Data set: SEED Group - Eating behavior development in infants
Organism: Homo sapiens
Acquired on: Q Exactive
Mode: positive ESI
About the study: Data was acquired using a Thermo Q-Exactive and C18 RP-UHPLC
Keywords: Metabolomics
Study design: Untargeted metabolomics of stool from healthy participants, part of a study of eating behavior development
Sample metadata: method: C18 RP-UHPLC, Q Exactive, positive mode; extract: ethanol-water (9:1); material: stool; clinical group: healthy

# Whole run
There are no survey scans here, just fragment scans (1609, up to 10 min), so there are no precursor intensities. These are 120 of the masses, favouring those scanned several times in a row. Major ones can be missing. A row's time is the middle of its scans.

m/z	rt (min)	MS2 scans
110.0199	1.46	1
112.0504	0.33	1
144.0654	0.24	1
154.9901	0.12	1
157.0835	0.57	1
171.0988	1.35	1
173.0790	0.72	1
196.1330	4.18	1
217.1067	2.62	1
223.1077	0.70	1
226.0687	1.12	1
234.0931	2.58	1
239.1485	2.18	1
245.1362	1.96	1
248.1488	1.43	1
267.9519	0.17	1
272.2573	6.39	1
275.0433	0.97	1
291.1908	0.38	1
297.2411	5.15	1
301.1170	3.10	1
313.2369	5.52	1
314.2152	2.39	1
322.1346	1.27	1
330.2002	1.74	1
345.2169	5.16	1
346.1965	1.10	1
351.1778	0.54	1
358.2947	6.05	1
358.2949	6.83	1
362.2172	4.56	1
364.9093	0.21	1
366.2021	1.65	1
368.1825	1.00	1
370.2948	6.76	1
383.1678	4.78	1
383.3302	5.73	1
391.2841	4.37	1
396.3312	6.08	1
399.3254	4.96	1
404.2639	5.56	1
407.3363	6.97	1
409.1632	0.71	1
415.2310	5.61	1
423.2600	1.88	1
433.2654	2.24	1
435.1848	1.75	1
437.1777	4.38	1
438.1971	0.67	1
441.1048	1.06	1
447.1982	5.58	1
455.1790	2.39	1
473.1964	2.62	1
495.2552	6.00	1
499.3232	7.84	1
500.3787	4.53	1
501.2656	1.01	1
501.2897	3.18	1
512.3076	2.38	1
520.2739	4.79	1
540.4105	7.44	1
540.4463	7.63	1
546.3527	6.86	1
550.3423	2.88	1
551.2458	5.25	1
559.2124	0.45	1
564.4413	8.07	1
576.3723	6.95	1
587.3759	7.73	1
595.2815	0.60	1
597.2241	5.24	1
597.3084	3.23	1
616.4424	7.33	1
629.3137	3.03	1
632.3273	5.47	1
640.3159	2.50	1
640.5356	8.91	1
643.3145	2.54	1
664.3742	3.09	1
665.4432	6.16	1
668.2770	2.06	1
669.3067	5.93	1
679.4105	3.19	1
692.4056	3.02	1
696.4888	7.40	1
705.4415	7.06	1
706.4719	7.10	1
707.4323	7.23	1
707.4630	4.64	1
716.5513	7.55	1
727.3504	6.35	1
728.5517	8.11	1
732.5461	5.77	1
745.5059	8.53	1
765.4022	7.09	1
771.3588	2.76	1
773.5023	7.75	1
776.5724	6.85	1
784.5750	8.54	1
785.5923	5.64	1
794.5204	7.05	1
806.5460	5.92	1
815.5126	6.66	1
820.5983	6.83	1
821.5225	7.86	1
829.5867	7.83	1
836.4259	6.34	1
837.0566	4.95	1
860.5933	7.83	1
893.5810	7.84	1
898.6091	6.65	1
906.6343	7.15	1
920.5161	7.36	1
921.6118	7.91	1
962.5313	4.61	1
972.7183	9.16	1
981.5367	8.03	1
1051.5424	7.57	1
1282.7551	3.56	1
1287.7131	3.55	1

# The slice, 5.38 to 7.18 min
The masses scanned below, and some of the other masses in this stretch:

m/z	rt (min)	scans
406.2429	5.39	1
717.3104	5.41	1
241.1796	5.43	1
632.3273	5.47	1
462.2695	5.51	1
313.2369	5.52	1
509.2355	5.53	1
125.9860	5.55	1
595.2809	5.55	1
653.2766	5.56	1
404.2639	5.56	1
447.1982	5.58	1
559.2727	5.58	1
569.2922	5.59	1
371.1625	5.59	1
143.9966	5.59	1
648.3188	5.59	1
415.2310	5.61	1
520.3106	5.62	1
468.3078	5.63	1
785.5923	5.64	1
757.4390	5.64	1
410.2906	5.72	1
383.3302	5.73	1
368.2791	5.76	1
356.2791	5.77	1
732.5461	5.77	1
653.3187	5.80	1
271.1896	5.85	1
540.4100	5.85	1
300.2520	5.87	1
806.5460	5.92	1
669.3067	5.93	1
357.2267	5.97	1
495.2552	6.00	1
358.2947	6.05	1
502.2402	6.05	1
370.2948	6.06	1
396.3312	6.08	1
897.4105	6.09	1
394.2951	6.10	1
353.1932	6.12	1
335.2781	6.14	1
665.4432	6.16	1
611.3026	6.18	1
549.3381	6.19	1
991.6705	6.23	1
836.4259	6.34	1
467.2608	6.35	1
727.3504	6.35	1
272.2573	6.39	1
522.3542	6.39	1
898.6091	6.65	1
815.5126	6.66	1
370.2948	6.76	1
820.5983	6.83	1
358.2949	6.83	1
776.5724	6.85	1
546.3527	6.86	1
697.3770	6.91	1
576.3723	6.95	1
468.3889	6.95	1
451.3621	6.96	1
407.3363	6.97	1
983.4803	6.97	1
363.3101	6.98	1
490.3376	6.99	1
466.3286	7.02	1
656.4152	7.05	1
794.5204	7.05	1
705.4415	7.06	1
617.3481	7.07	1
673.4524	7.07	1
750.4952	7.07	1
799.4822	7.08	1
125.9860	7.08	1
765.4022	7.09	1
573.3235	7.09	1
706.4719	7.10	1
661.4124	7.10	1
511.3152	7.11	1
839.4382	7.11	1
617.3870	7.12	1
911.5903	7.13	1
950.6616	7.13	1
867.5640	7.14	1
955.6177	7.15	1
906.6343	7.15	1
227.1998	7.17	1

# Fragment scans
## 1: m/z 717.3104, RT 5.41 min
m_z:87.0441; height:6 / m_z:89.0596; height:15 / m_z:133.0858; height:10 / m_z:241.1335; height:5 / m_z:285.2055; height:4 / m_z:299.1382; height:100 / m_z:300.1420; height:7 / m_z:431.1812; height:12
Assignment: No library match. No formula scored well. Low-mass fragments fit 89.0596 C4H9O2+, 87.0441 C4H7O2+.

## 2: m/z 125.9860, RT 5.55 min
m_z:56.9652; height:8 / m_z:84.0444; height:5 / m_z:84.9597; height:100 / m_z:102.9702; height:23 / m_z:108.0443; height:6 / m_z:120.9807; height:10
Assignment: Probably not a sample metabolite as such: calcium adduct ion, CaC3H4NO2+. Estimated probability 0.65.

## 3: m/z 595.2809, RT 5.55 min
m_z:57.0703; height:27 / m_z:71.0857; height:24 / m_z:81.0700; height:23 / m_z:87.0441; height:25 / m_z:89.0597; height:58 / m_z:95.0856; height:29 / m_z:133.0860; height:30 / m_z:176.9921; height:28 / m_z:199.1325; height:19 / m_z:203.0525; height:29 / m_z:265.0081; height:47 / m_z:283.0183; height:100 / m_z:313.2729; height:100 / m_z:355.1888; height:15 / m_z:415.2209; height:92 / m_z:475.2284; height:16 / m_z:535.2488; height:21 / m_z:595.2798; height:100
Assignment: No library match. No formula scored well. Low-mass fragments fit 95.0856 C7H11+, 89.0597 C4H9O2+, 87.0441 C4H7O2+, 81.0700 C6H9+, 71.0857 C5H11+, 57.0703 C4H9+.

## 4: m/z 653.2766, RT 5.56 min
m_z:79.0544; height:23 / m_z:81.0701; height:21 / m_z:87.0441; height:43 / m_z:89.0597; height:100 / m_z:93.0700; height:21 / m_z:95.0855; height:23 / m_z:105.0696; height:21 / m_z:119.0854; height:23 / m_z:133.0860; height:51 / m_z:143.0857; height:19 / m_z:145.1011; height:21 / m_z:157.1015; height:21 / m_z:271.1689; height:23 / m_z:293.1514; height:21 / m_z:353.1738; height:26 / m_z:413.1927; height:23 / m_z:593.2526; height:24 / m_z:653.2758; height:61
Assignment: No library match. Formula candidates: C27H45N2O16+ 0.40. Low-mass fragments fit 157.1015 C12H13+, 145.1011 C11H13+, 143.0857 C11H11+, 119.0854 C9H11+, 105.0696 C8H9+, 95.0855 C7H11+, 93.0700 C7H9+, 89.0597 C4H9O2+, 87.0441 C4H7O2+, 81.0701 C6H9+, 79.0544 C6H7+.

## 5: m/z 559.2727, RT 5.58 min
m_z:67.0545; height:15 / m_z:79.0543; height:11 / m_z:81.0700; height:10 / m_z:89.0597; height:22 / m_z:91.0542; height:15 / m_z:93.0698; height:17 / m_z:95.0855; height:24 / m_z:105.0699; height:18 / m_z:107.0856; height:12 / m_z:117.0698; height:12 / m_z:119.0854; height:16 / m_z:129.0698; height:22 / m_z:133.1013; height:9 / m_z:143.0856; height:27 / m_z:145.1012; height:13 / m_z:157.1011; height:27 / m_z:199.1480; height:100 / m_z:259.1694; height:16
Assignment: Tentative composition C27H43O12+. Estimated probability 0.70.
Peak formulas, by exact mass: 67.0545 C5H7+; 79.0543 C6H7+; 81.0700 C6H9+; 89.0597 C4H9O2+; 91.0542 C7H7+; 93.0698 C7H9+; 95.0855 C7H11+; 105.0699 C8H9+; 107.0856 C8H11+; 117.0698 C9H9+; 119.0854 C9H11+; 129.0698 C10H9+; 143.0856 C11H11+; 145.1012 C11H13+; 157.1011 C12H13+; 199.1480 C15H19+; 259.1694 C17H23O2+

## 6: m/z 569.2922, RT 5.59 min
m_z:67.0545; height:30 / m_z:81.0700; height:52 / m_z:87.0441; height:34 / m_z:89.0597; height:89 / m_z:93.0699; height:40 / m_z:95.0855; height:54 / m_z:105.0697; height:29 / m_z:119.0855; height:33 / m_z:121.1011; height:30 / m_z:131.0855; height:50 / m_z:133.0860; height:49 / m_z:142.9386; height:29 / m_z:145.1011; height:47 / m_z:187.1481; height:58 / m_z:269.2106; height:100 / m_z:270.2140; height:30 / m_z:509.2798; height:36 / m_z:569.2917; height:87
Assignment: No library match. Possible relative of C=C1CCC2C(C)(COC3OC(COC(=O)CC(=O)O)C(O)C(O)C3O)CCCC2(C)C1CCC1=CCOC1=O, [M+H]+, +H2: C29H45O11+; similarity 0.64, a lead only. No formula scored well. Low-mass fragments fit 145.1011 C11H13+, 131.0855 C10H11+, 121.1011 C9H13+, 119.0855 C9H11+, 105.0697 C8H9+, 95.0855 C7H11+, 93.0699 C7H9+, 89.0597 C4H9O2+, 87.0441 C4H7O2+, 81.0700 C6H9+, 67.0545 C5H7+.

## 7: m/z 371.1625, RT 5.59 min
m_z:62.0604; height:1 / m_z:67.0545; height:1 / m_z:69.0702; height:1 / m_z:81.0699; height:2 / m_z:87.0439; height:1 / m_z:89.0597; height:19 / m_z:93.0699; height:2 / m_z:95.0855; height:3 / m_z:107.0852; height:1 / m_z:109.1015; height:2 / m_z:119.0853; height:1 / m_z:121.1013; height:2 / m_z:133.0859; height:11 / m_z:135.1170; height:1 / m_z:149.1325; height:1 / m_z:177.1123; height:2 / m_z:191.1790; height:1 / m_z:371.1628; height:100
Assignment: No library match. Formula candidates: C17H27N2O5S+ 0.50. Under C17H27N2O5S+: fragment formulas: 191.1790 C14H23+, 149.1325 C11H17+, 135.1170 C10H15+, 121.1013 C9H13+, 119.0853 C9H11+, 109.1015 C8H13+, 107.0852 C8H11+, 95.0855 C7H11+, 93.0699 C7H9+, 87.0439 C4H7O2+, 81.0699 C6H9+, 69.0702 C5H9+, 67.0545 C5H7+, 62.0604 C2H8NO+.

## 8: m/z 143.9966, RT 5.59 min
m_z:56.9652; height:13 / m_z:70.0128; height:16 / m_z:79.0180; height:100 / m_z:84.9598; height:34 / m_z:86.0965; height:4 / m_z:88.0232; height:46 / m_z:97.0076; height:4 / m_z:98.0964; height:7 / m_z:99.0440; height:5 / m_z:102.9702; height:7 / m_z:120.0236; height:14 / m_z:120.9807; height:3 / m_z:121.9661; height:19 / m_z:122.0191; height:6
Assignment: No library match. No formula scored well. Low-mass fragments fit 79.0180 C5H3O+.

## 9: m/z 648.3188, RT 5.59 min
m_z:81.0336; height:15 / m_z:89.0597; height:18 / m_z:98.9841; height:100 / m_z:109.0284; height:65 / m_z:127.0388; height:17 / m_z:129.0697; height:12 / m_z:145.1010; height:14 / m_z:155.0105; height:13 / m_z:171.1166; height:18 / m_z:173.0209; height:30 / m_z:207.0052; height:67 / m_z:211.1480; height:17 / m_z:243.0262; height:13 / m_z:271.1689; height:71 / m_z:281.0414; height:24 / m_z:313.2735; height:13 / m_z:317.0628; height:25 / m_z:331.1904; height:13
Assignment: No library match. No formula scored well. Low-mass fragments fit 171.1166 C13H15+, 145.1010 C11H13+, 129.0697 C10H9+, 127.0388 C6H7O3+, 109.0284 C6H5O2+, 89.0597 C4H9O2+, 81.0336 C5H5O+.

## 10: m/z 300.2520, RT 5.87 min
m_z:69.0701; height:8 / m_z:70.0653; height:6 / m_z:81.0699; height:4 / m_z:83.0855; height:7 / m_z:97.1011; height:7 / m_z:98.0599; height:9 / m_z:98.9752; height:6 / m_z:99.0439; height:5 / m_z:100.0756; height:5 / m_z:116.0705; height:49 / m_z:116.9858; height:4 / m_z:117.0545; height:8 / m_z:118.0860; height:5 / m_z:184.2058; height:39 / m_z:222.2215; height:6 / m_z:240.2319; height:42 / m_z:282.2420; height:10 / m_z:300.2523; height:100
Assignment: Tentative composition C17H34NO3+. Estimated probability 0.80.
Peak formulas, by exact mass: 69.0701 C5H9+; 70.0653 C4H8N+; 81.0699 C6H9+; 83.0855 C6H11+; 97.1011 C7H13+; 98.0599 C5H8NO+; 99.0439 C5H7O2+; 100.0756 C5H10NO+; 116.0705 C5H10NO2+; 117.0545 C5H9O3+; 118.0860 C5H12NO2+; 184.2058 C12H26N+; 222.2215 C15H28N+; 240.2319 C15H30NO+; 282.2420 C17H32NO2+; 300.2523 precursor

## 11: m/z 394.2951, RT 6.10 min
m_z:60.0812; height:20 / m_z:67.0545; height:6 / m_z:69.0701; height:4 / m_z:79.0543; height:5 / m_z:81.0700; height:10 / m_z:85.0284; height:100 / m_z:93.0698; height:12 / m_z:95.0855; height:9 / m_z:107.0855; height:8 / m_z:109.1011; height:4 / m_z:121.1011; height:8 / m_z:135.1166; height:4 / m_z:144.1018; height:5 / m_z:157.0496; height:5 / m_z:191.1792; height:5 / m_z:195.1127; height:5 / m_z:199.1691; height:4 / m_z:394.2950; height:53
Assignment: Composition C23H40NO4+; not identified further. Estimated probability 1.00. Class: Fatty Acyls.
Peak formulas, by exact mass: 60.0812 C3H10N+; 67.0545 C5H7+; 69.0701 C5H9+; 79.0543 C6H7+; 81.0700 C6H9+; 85.0284 C4H5O2+; 93.0698 C7H9+; 95.0855 C7H11+; 107.0855 C8H11+; 109.1011 C8H13+; 121.1011 C9H13+; 135.1166 C10H15+; 144.1018 C7H14NO2+; 157.0496 C7H9O4+; 191.1792 C14H23+; 394.2950 precursor

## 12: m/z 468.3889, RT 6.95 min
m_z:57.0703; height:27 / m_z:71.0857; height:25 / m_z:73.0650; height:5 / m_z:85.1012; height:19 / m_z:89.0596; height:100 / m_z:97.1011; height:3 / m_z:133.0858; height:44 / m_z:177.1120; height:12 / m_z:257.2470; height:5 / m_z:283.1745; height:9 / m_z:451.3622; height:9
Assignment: Tentatively Hexaethylene glycol monododecyl ether, CCCCCCCCCCCCOCCOCCOCCOCCOCCOCCO or a related isomer (C24H50O7, [M+NH4]+). Estimated probability 0.57. Class: Organooxygen compounds.
Peak formulas, by exact mass: 57.0703 C4H9+; 71.0857 C5H11+; 73.0650 C4H9O+; 85.1012 C6H13+; 257.2470 C16H33O2+; 283.1745 C12H27O7+; 451.3622 C24H51O7+

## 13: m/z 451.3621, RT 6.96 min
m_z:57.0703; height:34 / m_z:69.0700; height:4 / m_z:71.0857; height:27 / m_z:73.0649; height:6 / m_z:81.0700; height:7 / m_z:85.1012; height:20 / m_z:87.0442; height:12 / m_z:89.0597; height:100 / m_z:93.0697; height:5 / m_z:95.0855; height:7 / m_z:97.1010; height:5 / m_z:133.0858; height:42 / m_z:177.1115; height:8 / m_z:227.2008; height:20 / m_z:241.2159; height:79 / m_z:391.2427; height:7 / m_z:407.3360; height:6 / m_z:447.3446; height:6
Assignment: Comes out with scan 12, and the two masses fit one molecule, C24H50O7, as [M+NH4]+ there and [M+H]+ here. The ion is then C24H51O7+.
Peak formulas, by exact mass: 57.0703 C4H9+; 69.0700 C5H9+; 71.0857 C5H11+; 73.0649 C4H9O+; 81.0700 C6H9+; 85.1012 C6H13+; 87.0442 C4H7O2+; 93.0697 C7H9+; 95.0855 C7H11+; 97.1010 C7H13+; 227.2008 C14H27O2+; 241.2159 C15H29O2+; 407.3360 C22H47O6+
Chance of each structure for C24H50O7 [M+H]+: Hexaethylene glycol monododecyl ether, CCCCCCCCCCCCOCCOCCOCCOCCOCCOCCO 0.26; not listed 0.74

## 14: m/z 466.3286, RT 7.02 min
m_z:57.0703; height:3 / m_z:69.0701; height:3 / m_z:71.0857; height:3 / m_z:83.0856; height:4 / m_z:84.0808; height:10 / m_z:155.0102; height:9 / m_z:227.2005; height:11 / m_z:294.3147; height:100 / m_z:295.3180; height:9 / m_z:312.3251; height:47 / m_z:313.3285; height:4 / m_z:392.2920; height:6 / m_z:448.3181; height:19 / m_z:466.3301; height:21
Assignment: C23H49NO6P+; most likely C23H48NO6P as [M+H]+. No structure assigned. Estimated probability 0.95. Class: Glycerophospholipids.
Peak formulas, by exact mass: 84.0808 C5H10N+; 155.0102 C3H8O5P+; 227.2005 C14H27O2+; 294.3147 C20H40N+; 312.3251 C20H42NO+; 392.2920 C20H43NO4P+; 448.3181 C23H47NO5P+; 466.3301 precursor

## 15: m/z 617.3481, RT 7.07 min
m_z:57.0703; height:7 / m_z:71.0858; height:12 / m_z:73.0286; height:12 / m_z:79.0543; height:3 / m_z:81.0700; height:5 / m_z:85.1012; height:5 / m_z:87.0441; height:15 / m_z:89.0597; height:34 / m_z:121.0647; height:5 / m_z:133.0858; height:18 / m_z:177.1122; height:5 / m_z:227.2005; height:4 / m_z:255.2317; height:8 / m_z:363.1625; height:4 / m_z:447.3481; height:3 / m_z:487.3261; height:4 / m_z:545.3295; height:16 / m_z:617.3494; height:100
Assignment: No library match. No formula scored well. Low-mass fragments fit 121.0647 C8H9O+, 89.0597 C4H9O2+, 87.0441 C4H7O2+, 85.1012 C6H13+, 81.0700 C6H9+, 79.0543 C6H7+, 73.0286 C3H5O2+, 71.0858 C5H11+, 57.0703 C4H9+.

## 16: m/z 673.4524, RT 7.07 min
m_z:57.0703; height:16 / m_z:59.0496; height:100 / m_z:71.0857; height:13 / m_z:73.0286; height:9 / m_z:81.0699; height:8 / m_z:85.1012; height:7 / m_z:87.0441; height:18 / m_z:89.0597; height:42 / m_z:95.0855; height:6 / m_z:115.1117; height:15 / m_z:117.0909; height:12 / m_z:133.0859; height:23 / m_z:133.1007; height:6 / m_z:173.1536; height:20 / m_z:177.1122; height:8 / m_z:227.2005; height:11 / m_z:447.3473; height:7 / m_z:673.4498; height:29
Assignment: Tentative composition C34H66NaO11+. This ion alone may not settle the call. Estimated probability 0.66.
Peak formulas, by exact mass: 57.0703 C4H9+; 59.0496 C3H7O+; 71.0857 C5H11+; 73.0286 C3H5O2+; 81.0699 C6H9+; 85.1012 C6H13+; 87.0441 C4H7O2+; 89.0597 C4H9O2+; 95.0855 C7H11+; 115.1117 C7H15O+; 117.0909 C6H13O2+; 173.1536 C10H21O2+; 177.1122 C8H17O4+; 227.2005 C14H27O2+; 673.4498 precursor

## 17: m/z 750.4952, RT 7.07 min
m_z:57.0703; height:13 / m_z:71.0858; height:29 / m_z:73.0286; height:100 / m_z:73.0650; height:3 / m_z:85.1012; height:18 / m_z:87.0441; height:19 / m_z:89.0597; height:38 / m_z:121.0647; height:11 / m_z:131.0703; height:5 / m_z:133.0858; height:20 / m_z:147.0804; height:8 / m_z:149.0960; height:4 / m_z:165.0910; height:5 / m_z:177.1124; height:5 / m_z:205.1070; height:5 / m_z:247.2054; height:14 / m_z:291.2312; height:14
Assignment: C38H72NO13+; most likely C38H68O13 as [M+NH4]+. No structure assigned. Estimated probability 0.83. Class: Phenol ethers.
Peak formulas, by exact mass: 57.0703 C4H9+; 71.0858 C5H11+; 73.0286 C3H5O2+; 85.1012 C6H13+; 87.0441 C4H7O2+; 89.0597 C4H9O2+; 121.0647 C8H9O+; 131.0703 C6H11O3+; 147.0804 C10H11O+; 165.0910 C10H13O2+; 177.1124 C8H17O4+; 205.1070 C9H17O5+; 247.2054 C17H27O+; 291.2312 C19H31O2+
Chance of each structure for C38H68O13 [M+NH4]+: CCCCCCCCCc1ccc(OCCOCCOCCOCCOCCOCCOCCOCCOCCOCCOCCC(=O)O)cc1 0.13; CCCCCCCCCc1ccc(OCCOCCOCCOCCOCCOCCOCCOCCOCCOCCOCC(=O)OC)cc1 0.10; CCCCCCCCCc1ccc(OCCOCCOCCOCCOCCOCCOCCOCCOCCOCCOCCOC=O)cc1 (in silico) 0.10; not listed 0.67

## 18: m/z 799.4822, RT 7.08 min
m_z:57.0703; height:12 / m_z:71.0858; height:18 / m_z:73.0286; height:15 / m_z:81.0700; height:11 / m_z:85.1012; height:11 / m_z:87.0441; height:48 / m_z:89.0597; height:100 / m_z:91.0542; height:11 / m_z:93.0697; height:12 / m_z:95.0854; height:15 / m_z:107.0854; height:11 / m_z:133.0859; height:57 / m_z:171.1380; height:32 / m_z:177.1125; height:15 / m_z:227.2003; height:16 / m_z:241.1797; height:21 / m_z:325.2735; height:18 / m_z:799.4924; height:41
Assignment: Tentative composition C40H72NaO14+. This ion alone may not settle the call. Estimated probability 0.72.
Peak formulas, by exact mass: 57.0703 C4H9+; 71.0858 C5H11+; 73.0286 C3H5O2+; 81.0700 C6H9+; 85.1012 C6H13+; 87.0441 C4H7O2+; 89.0597 C4H9O2+; 91.0542 C7H7+; 93.0697 C7H9+; 95.0854 C7H11+; 107.0854 C8H11+; 171.1380 C10H19O2+; 177.1125 C8H17O4+; 227.2003 C14H27O2+; 241.1797 C14H25O3+; 325.2735 C20H37O3+

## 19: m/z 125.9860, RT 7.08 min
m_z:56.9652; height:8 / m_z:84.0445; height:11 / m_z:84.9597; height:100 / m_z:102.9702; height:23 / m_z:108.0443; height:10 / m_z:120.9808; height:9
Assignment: Probably not a sample metabolite as such: calcium adduct ion, CaC3H4NO2+. Estimated probability 0.65.

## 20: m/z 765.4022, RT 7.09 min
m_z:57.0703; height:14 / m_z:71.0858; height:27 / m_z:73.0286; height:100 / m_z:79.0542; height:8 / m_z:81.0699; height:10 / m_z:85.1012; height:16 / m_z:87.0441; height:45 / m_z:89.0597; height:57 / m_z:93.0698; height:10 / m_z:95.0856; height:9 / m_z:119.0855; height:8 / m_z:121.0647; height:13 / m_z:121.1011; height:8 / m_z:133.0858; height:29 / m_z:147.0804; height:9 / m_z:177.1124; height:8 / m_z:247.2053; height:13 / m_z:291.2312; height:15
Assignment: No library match. No formula scored well. Low-mass fragments fit 121.1011 C9H13+, 121.0647 C8H9O+, 119.0855 C9H11+, 95.0856 C7H11+, 93.0698 C7H9+, 89.0597 C4H9O2+, 87.0441 C4H7O2+, 85.1012 C6H13+, 81.0699 C6H9+, 79.0542 C6H7+, 73.0286 C3H5O2+, 71.0858 C5H11+, 57.0703 C4H9+.

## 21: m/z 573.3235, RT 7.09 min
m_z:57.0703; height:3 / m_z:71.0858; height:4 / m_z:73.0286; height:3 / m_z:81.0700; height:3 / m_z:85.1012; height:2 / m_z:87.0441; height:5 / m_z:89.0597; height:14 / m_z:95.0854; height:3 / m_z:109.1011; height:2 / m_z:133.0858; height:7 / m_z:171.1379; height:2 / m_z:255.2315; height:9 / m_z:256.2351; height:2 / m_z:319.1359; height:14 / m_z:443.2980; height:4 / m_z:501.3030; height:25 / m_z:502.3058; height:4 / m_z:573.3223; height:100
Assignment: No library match. Formula candidates: C24H49N2O13+ 0.19; C27H50NaO11+ 0.12. Low-mass fragments fit 171.1379 C10H19O2+, 109.1011 C8H13+, 95.0854 C7H11+, 89.0597 C4H9O2+, 87.0441 C4H7O2+, 85.1012 C6H13+, 81.0700 C6H9+, 73.0286 C3H5O2+, 71.0858 C5H11+, 57.0703 C4H9+.

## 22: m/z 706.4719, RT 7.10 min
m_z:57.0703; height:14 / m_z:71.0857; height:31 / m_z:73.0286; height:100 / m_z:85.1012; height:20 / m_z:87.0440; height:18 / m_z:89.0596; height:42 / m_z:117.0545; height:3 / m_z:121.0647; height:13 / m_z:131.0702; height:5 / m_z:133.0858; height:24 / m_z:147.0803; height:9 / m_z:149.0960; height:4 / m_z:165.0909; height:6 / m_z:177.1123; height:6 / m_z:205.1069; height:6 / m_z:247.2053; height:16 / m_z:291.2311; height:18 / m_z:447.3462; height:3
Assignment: C36H68NO12+; most likely C36H64O12 as [M+NH4]+. No structure assigned. Estimated probability 0.91.
Peak formulas, by exact mass: 57.0703 C4H9+; 71.0857 C5H11+; 73.0286 C3H5O2+; 85.1012 C6H13+; 87.0440 C4H7O2+; 89.0596 C4H9O2+; 121.0647 C8H9O+; 131.0702 C6H11O3+; 147.0803 C10H11O+; 149.0960 C10H13O+; 165.0909 C10H13O2+; 177.1123 C8H17O4+; 205.1069 C9H17O5+; 247.2053 C17H27O+; 291.2311 C19H31O2+
Chance of each structure for C36H64O12 [M+NH4]+: CCCCCCCCCc1ccc(OCCOCCOCCOCCOCCOCCOCCOCCOCCOCCOC=O)cc1 (in silico) 0.15; CCCCCCCCCc1ccc(OCCOCCOCCOCCOCCOCCOCCOCCOCCOCC(=O)OC)cc1 0.08; CCCCCCCCCc1ccc(OCCOCCOCCOCCOCCOCCOCCOCCOCCOCCC(=O)O)cc1 0.07; not listed 0.70

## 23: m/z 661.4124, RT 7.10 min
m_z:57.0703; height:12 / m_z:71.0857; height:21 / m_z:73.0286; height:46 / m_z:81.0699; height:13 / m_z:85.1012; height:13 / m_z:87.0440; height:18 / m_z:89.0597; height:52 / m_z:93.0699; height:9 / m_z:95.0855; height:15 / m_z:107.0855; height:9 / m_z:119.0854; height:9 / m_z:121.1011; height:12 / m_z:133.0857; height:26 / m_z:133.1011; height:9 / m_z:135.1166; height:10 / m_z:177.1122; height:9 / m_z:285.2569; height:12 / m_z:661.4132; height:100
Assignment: Tentatively CCCCCCCCCCCC(=O)OCCOCCOCCOCCOCCOCCOCCOCCOCCOC(C)=O or a related isomer (C32H62O12, [M+Na]+). This ion alone may not settle the call. Estimated probability 0.55.
Peak formulas, by exact mass: 57.0703 C4H9+; 71.0857 C5H11+; 73.0286 C3H5O2+; 81.0699 C6H9+; 85.1012 C6H13+; 87.0440 C4H7O2+; 89.0597 C4H9O2+; 93.0699 C7H9+; 95.0855 C7H11+; 107.0855 C8H11+; 119.0854 C9H11+; 121.1011 C9H13+; 135.1166 C10H15+; 177.1122 C8H17O4+; 285.2569 C21H33+; 661.4132 precursor

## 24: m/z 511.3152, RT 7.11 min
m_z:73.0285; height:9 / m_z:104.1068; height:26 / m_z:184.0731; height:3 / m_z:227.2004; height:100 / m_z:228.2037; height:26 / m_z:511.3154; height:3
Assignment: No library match. Formula candidates: C30H43N2O5+ 0.29. Low-mass fragments fit 104.1068 C5H14NO+, 73.0285 C3H5O2+.

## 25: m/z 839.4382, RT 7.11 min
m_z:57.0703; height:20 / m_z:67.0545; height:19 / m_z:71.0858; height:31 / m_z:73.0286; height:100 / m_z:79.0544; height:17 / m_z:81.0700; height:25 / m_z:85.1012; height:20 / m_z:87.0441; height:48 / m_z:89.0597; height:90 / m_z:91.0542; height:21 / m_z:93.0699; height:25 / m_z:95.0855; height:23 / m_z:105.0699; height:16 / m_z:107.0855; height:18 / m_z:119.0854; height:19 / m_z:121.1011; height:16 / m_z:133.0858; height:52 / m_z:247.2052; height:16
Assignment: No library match. No formula scored well. Low-mass fragments fit 121.1011 C9H13+, 119.0854 C9H11+, 107.0855 C8H11+, 105.0699 C8H9+, 95.0855 C7H11+, 93.0699 C7H9+, 91.0542 C7H7+, 89.0597 C4H9O2+, 87.0441 C4H7O2+, 85.1012 C6H13+, 81.0700 C6H9+, 79.0544 C6H7+, 73.0286 C3H5O2+, 71.0858 C5H11+, 67.0545 C5H7+, 57.0703 C4H9+.

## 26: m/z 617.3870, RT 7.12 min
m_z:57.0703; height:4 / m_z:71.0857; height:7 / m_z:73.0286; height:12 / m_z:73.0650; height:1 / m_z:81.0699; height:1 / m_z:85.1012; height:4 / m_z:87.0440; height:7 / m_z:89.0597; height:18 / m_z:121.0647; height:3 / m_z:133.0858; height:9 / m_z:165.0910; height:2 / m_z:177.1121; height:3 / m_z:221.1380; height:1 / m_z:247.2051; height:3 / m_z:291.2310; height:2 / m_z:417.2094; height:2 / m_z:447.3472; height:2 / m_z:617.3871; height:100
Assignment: C30H58NaO11+; most likely C30H58O11 as [M+Na]+. No structure assigned. Estimated probability 0.81.
Peak formulas, by exact mass: 57.0703 C4H9+; 71.0857 C5H11+; 73.0286 C3H5O2+; 73.0650 C4H9O+; 81.0699 C6H9+; 85.1012 C6H13+; 87.0440 C4H7O2+; 89.0597 C4H9O2+; 121.0647 C8H9O+; 165.0910 C10H13O2+; 177.1121 C8H17O4+; 221.1380 C10H21O5+; 247.2051 C17H27O+; 291.2310 C19H31O2+; 417.2094 C18H34NaO9+; 447.3472 C28H47O4+; 617.3871 precursor
Chance of each structure for C30H58O11 [M+Na]+: CCCCCCCCCCCC(=O)OCCOCCOCCOCCOCCOCCOCCOCCOC(C)=O 0.26; not listed 0.74

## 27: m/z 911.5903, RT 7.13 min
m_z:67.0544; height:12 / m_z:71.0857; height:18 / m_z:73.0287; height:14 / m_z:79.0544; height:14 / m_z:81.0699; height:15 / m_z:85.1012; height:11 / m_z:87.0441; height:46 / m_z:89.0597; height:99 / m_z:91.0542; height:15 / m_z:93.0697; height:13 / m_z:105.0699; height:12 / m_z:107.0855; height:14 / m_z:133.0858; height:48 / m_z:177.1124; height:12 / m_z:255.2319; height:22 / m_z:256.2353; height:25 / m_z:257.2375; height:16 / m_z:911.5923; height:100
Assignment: [M+Na]+ of C44H88O17; probably CCCCCCCCCCCCCC(=O)OCCOCCOCCOCCOCCOCCOCCOCCOCCOCCOCCOCCOCCOCCOCCO or a near isomer. Estimated probability 0.73. Class: Fatty Acyls. This ion alone may not settle the call.
Peak formulas, by exact mass: 67.0544 C5H7+; 71.0857 C5H11+; 73.0287 C3H5O2+; 79.0544 C6H7+; 81.0699 C6H9+; 85.1012 C6H13+; 87.0441 C4H7O2+; 89.0597 C4H9O2+; 91.0542 C7H7+; 93.0697 C7H9+; 105.0699 C8H9+; 107.0855 C8H11+; 177.1124 C8H17O4+; 255.2319 C16H31O2+; 911.5923 precursor

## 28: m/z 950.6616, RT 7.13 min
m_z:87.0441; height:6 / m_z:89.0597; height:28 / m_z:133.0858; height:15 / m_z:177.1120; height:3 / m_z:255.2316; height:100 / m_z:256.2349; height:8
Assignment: [M+NH4]+ of C46H92O18; probably CCCCCCCCCCCCCC(=O)OCCOCCOCCOCCOCCOCCOCCOCCOCCOCCOCCOCCOCCOCCOCCOCCO or a near isomer. Estimated probability 0.75. Class: Fatty Acyls.
Peak formulas, by exact mass: 87.0441 C4H7O2+; 89.0597 C4H9O2+; 255.2316 C16H31O2+

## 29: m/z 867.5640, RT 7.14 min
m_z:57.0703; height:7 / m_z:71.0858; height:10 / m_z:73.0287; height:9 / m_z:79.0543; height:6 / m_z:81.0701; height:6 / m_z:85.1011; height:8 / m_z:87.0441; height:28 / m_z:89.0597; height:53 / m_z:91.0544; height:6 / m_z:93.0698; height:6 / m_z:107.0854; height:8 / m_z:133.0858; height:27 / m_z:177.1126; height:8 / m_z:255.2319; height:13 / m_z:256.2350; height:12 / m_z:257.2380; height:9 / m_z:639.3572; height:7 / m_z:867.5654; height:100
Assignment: Tentatively CCCCCCCCCCCCCC(=O)OCCOCCOCCOCCOCCOCCOCCOCCOCCOCCOCCOCCOCCOCCO or a related isomer (C42H84O16, [M+Na]+). This ion alone may not settle the call. Estimated probability 0.56.
Peak formulas, by exact mass: 57.0703 C4H9+; 71.0858 C5H11+; 73.0287 C3H5O2+; 79.0543 C6H7+; 81.0701 C6H9+; 85.1011 C6H13+; 87.0441 C4H7O2+; 89.0597 C4H9O2+; 91.0544 C7H7+; 93.0698 C7H9+; 107.0854 C8H11+; 177.1126 C8H17O4+; 255.2319 C16H31O2+; 639.3572 C28H56NaO14+; 867.5654 precursor

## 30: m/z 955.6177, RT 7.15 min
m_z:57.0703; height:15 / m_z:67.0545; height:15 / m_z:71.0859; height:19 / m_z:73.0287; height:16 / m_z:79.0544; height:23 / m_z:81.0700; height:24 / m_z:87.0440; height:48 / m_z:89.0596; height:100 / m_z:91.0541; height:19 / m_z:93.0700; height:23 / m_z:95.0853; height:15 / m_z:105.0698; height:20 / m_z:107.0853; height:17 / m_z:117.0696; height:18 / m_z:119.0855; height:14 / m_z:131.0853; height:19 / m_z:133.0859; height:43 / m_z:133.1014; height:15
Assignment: Comes out with scan 28, and together they fit one molecule, C46H92O18, as [M+NH4]+ there and [M+Na]+ here. Tentatively CCCCCCCCCCCCCC(=O)OCCOCCOCCOCCOCCOCCOCCOCCOCCOCCOCCOCCOCCOCCOCCOCCO or a related isomer (C46H92O18, [M+Na]+). Estimated probability 0.70. Class: Fatty Acyls. This ion alone may not settle the call.
Peak formulas, by exact mass: 57.0703 C4H9+; 67.0545 C5H7+; 71.0859 C5H11+; 73.0287 C3H5O2+; 79.0544 C6H7+; 81.0700 C6H9+; 87.0440 C4H7O2+; 89.0596 C4H9O2+; 91.0541 C7H7+; 93.0700 C7H9+; 95.0853 C7H11+; 105.0698 C8H9+; 107.0853 C8H11+; 117.0696 C9H9+; 119.0855 C9H11+; 131.0853 C10H11+

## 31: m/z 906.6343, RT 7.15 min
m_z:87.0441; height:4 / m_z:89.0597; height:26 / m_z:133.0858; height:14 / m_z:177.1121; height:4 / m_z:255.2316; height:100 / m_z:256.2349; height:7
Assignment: Elutes with scan 27, and the two masses fit one molecule, C44H88O17, as [M+Na]+ there and [M+NH4]+ here. [M+NH4]+ of C44H88O17; probably CCCCCCCCCCCCCC(=O)OCCOCCOCCOCCOCCOCCOCCOCCOCCOCCOCCOCCOCCOCCOCCO or a near isomer. Estimated probability 0.77. Class: Fatty Acyls.
Peak formulas, by exact mass: 87.0441 C4H7O2+; 89.0597 C4H9O2+; 255.2316 C16H31O2+

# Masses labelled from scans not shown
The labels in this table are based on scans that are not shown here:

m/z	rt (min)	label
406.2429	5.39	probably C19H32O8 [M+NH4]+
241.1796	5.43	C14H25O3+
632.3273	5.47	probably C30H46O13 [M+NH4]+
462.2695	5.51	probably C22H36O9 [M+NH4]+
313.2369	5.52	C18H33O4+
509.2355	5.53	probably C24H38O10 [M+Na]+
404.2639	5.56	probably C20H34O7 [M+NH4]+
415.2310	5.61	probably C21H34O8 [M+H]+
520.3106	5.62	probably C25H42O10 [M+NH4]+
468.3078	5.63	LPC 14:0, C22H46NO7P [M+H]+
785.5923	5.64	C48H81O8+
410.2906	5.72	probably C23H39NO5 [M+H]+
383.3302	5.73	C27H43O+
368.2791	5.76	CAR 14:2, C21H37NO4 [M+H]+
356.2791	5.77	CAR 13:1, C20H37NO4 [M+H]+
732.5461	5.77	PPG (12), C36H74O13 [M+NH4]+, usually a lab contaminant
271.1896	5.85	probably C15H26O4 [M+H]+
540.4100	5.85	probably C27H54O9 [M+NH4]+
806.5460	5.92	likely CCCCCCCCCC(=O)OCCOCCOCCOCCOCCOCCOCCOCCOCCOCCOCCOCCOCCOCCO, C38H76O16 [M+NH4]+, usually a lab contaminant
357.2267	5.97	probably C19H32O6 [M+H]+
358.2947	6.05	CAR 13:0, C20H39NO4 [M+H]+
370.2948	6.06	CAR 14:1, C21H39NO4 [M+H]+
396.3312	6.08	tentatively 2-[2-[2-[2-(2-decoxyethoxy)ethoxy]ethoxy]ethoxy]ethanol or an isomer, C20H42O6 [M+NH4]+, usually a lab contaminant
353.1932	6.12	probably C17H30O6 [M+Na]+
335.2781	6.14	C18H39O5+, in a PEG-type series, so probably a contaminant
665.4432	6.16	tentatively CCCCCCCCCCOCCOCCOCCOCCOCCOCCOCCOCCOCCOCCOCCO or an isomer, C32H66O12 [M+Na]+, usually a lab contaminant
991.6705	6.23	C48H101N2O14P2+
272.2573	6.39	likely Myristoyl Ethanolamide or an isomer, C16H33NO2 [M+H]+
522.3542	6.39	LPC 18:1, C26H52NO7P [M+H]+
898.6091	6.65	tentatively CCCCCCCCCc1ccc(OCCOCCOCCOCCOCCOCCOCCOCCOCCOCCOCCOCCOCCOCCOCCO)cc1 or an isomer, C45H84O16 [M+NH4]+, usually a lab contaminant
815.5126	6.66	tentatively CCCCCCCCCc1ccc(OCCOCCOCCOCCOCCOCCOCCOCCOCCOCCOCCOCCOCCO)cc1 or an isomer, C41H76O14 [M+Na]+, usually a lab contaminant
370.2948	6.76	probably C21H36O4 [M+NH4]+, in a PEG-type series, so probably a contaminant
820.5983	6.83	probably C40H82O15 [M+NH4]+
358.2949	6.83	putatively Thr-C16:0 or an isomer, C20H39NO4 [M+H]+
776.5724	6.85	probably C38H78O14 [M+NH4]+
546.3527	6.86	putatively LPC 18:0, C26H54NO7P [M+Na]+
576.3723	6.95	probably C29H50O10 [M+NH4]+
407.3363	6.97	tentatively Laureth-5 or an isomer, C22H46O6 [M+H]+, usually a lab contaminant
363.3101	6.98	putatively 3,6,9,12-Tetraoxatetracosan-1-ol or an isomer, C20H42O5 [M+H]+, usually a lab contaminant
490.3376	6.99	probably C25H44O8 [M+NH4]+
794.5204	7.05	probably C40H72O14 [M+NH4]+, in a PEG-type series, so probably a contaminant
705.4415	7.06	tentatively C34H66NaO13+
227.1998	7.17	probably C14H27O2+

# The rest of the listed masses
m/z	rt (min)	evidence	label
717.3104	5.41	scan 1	unknown
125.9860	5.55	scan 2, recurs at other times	probably a calcium adduct ion (perhaps background, or a peak's tail)
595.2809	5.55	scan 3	unknown
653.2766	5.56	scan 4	unknown
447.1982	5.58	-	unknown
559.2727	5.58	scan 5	tentatively C27H43O12+
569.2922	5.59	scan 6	unknown
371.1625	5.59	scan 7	unknown
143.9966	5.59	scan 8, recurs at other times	unknown (perhaps background, or a peak's tail)
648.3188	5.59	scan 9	unknown
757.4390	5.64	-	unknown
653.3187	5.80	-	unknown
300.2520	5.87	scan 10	tentatively C17H34NO3+
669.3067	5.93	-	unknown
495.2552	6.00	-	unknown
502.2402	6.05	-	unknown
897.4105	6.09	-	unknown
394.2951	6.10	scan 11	C23H40NO4+
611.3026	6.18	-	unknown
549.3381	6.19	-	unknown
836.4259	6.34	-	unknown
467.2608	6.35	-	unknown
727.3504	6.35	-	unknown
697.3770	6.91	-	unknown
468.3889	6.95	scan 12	tentatively Hexaethylene glycol monododecyl ether or an isomer, C24H50O7 [M+NH4]+, usually a lab contaminant
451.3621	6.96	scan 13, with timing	probably [M+H]+ of the molecule that gives 468.3889 (tentatively Hexaethylene glycol monododecyl ether or an isomer), usually a lab contaminant
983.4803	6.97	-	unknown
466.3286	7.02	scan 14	probably C23H48NO6P [M+H]+
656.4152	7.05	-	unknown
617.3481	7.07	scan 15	unknown
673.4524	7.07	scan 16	tentatively C34H66NaO11+
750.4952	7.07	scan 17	probably C38H68O13 [M+NH4]+, in a PEG-type series, so probably a contaminant
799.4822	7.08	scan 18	tentatively C40H72NaO14+
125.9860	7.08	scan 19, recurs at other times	probably a calcium adduct ion (perhaps background, or a peak's tail)
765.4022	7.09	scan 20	unknown
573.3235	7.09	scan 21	unknown
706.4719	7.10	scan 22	probably C36H64O12 [M+NH4]+, in a PEG-type series, so probably a contaminant
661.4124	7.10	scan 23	tentatively CCCCCCCCCCCC(=O)OCCOCCOCCOCCOCCOCCOCCOCCOCCOC(C)=O or an isomer, C32H62O12 [M+Na]+, usually a lab contaminant
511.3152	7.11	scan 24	unknown
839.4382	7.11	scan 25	unknown
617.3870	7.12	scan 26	probably C30H58O11 [M+Na]+, in a PEG-type series, so probably a contaminant
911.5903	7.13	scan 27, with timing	probably [M+Na]+ of the molecule that gives 906.6343 (C44H88O17), usually a lab contaminant
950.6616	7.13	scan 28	likely CCCCCCCCCCCCCC(=O)OCCOCCOCCOCCOCCOCCOCCOCCOCCOCCOCCOCCOCCOCCOCCOCCO or an isomer, C46H92O18 [M+NH4]+, usually a lab contaminant
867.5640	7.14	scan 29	tentatively CCCCCCCCCCCCCC(=O)OCCOCCOCCOCCOCCOCCOCCOCCOCCOCCOCCOCCOCCOCCO or an isomer, C42H84O16 [M+Na]+, usually a lab contaminant
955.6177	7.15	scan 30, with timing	probably [M+Na]+ of the molecule that gives 950.6616 (C46H92O18), usually a lab contaminant
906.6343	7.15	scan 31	likely CCCCCCCCCCCCCC(=O)OCCOCCOCCOCCOCCOCCOCCOCCOCCOCCOCCOCCOCCOCCOCCO or an isomer, C44H88O17 [M+NH4]+, usually a lab contaminant

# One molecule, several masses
- At 6.95 min, 2 masses probably come from one molecule, tentatively Hexaethylene glycol monododecyl ether or an isomer (C24H50O7), usually a lab contaminant: 468.3889 [M+NH4]+ and 451.3621 [M+H]+.
- At 7.13 min, 2 masses probably come from one molecule, likely CCCCCCCCCCCCCC(=O)OCCOCCOCCOCCOCCOCCOCCOCCOCCOCCOCCOCCOCCOCCOCCOCCO or an isomer (C46H92O18), usually a lab contaminant: 950.6616 [M+NH4]+ and 955.6177 [M+Na]+.
- At 7.15 min, 2 masses probably come from one molecule, likely CCCCCCCCCCCCCC(=O)OCCOCCOCCOCCOCCOCCOCCOCCOCCOCCOCCOCCOCCOCCOCCO or an isomer (C44H88O17), usually a lab contaminant: 906.6343 [M+NH4]+ and 911.5903 [M+Na]+.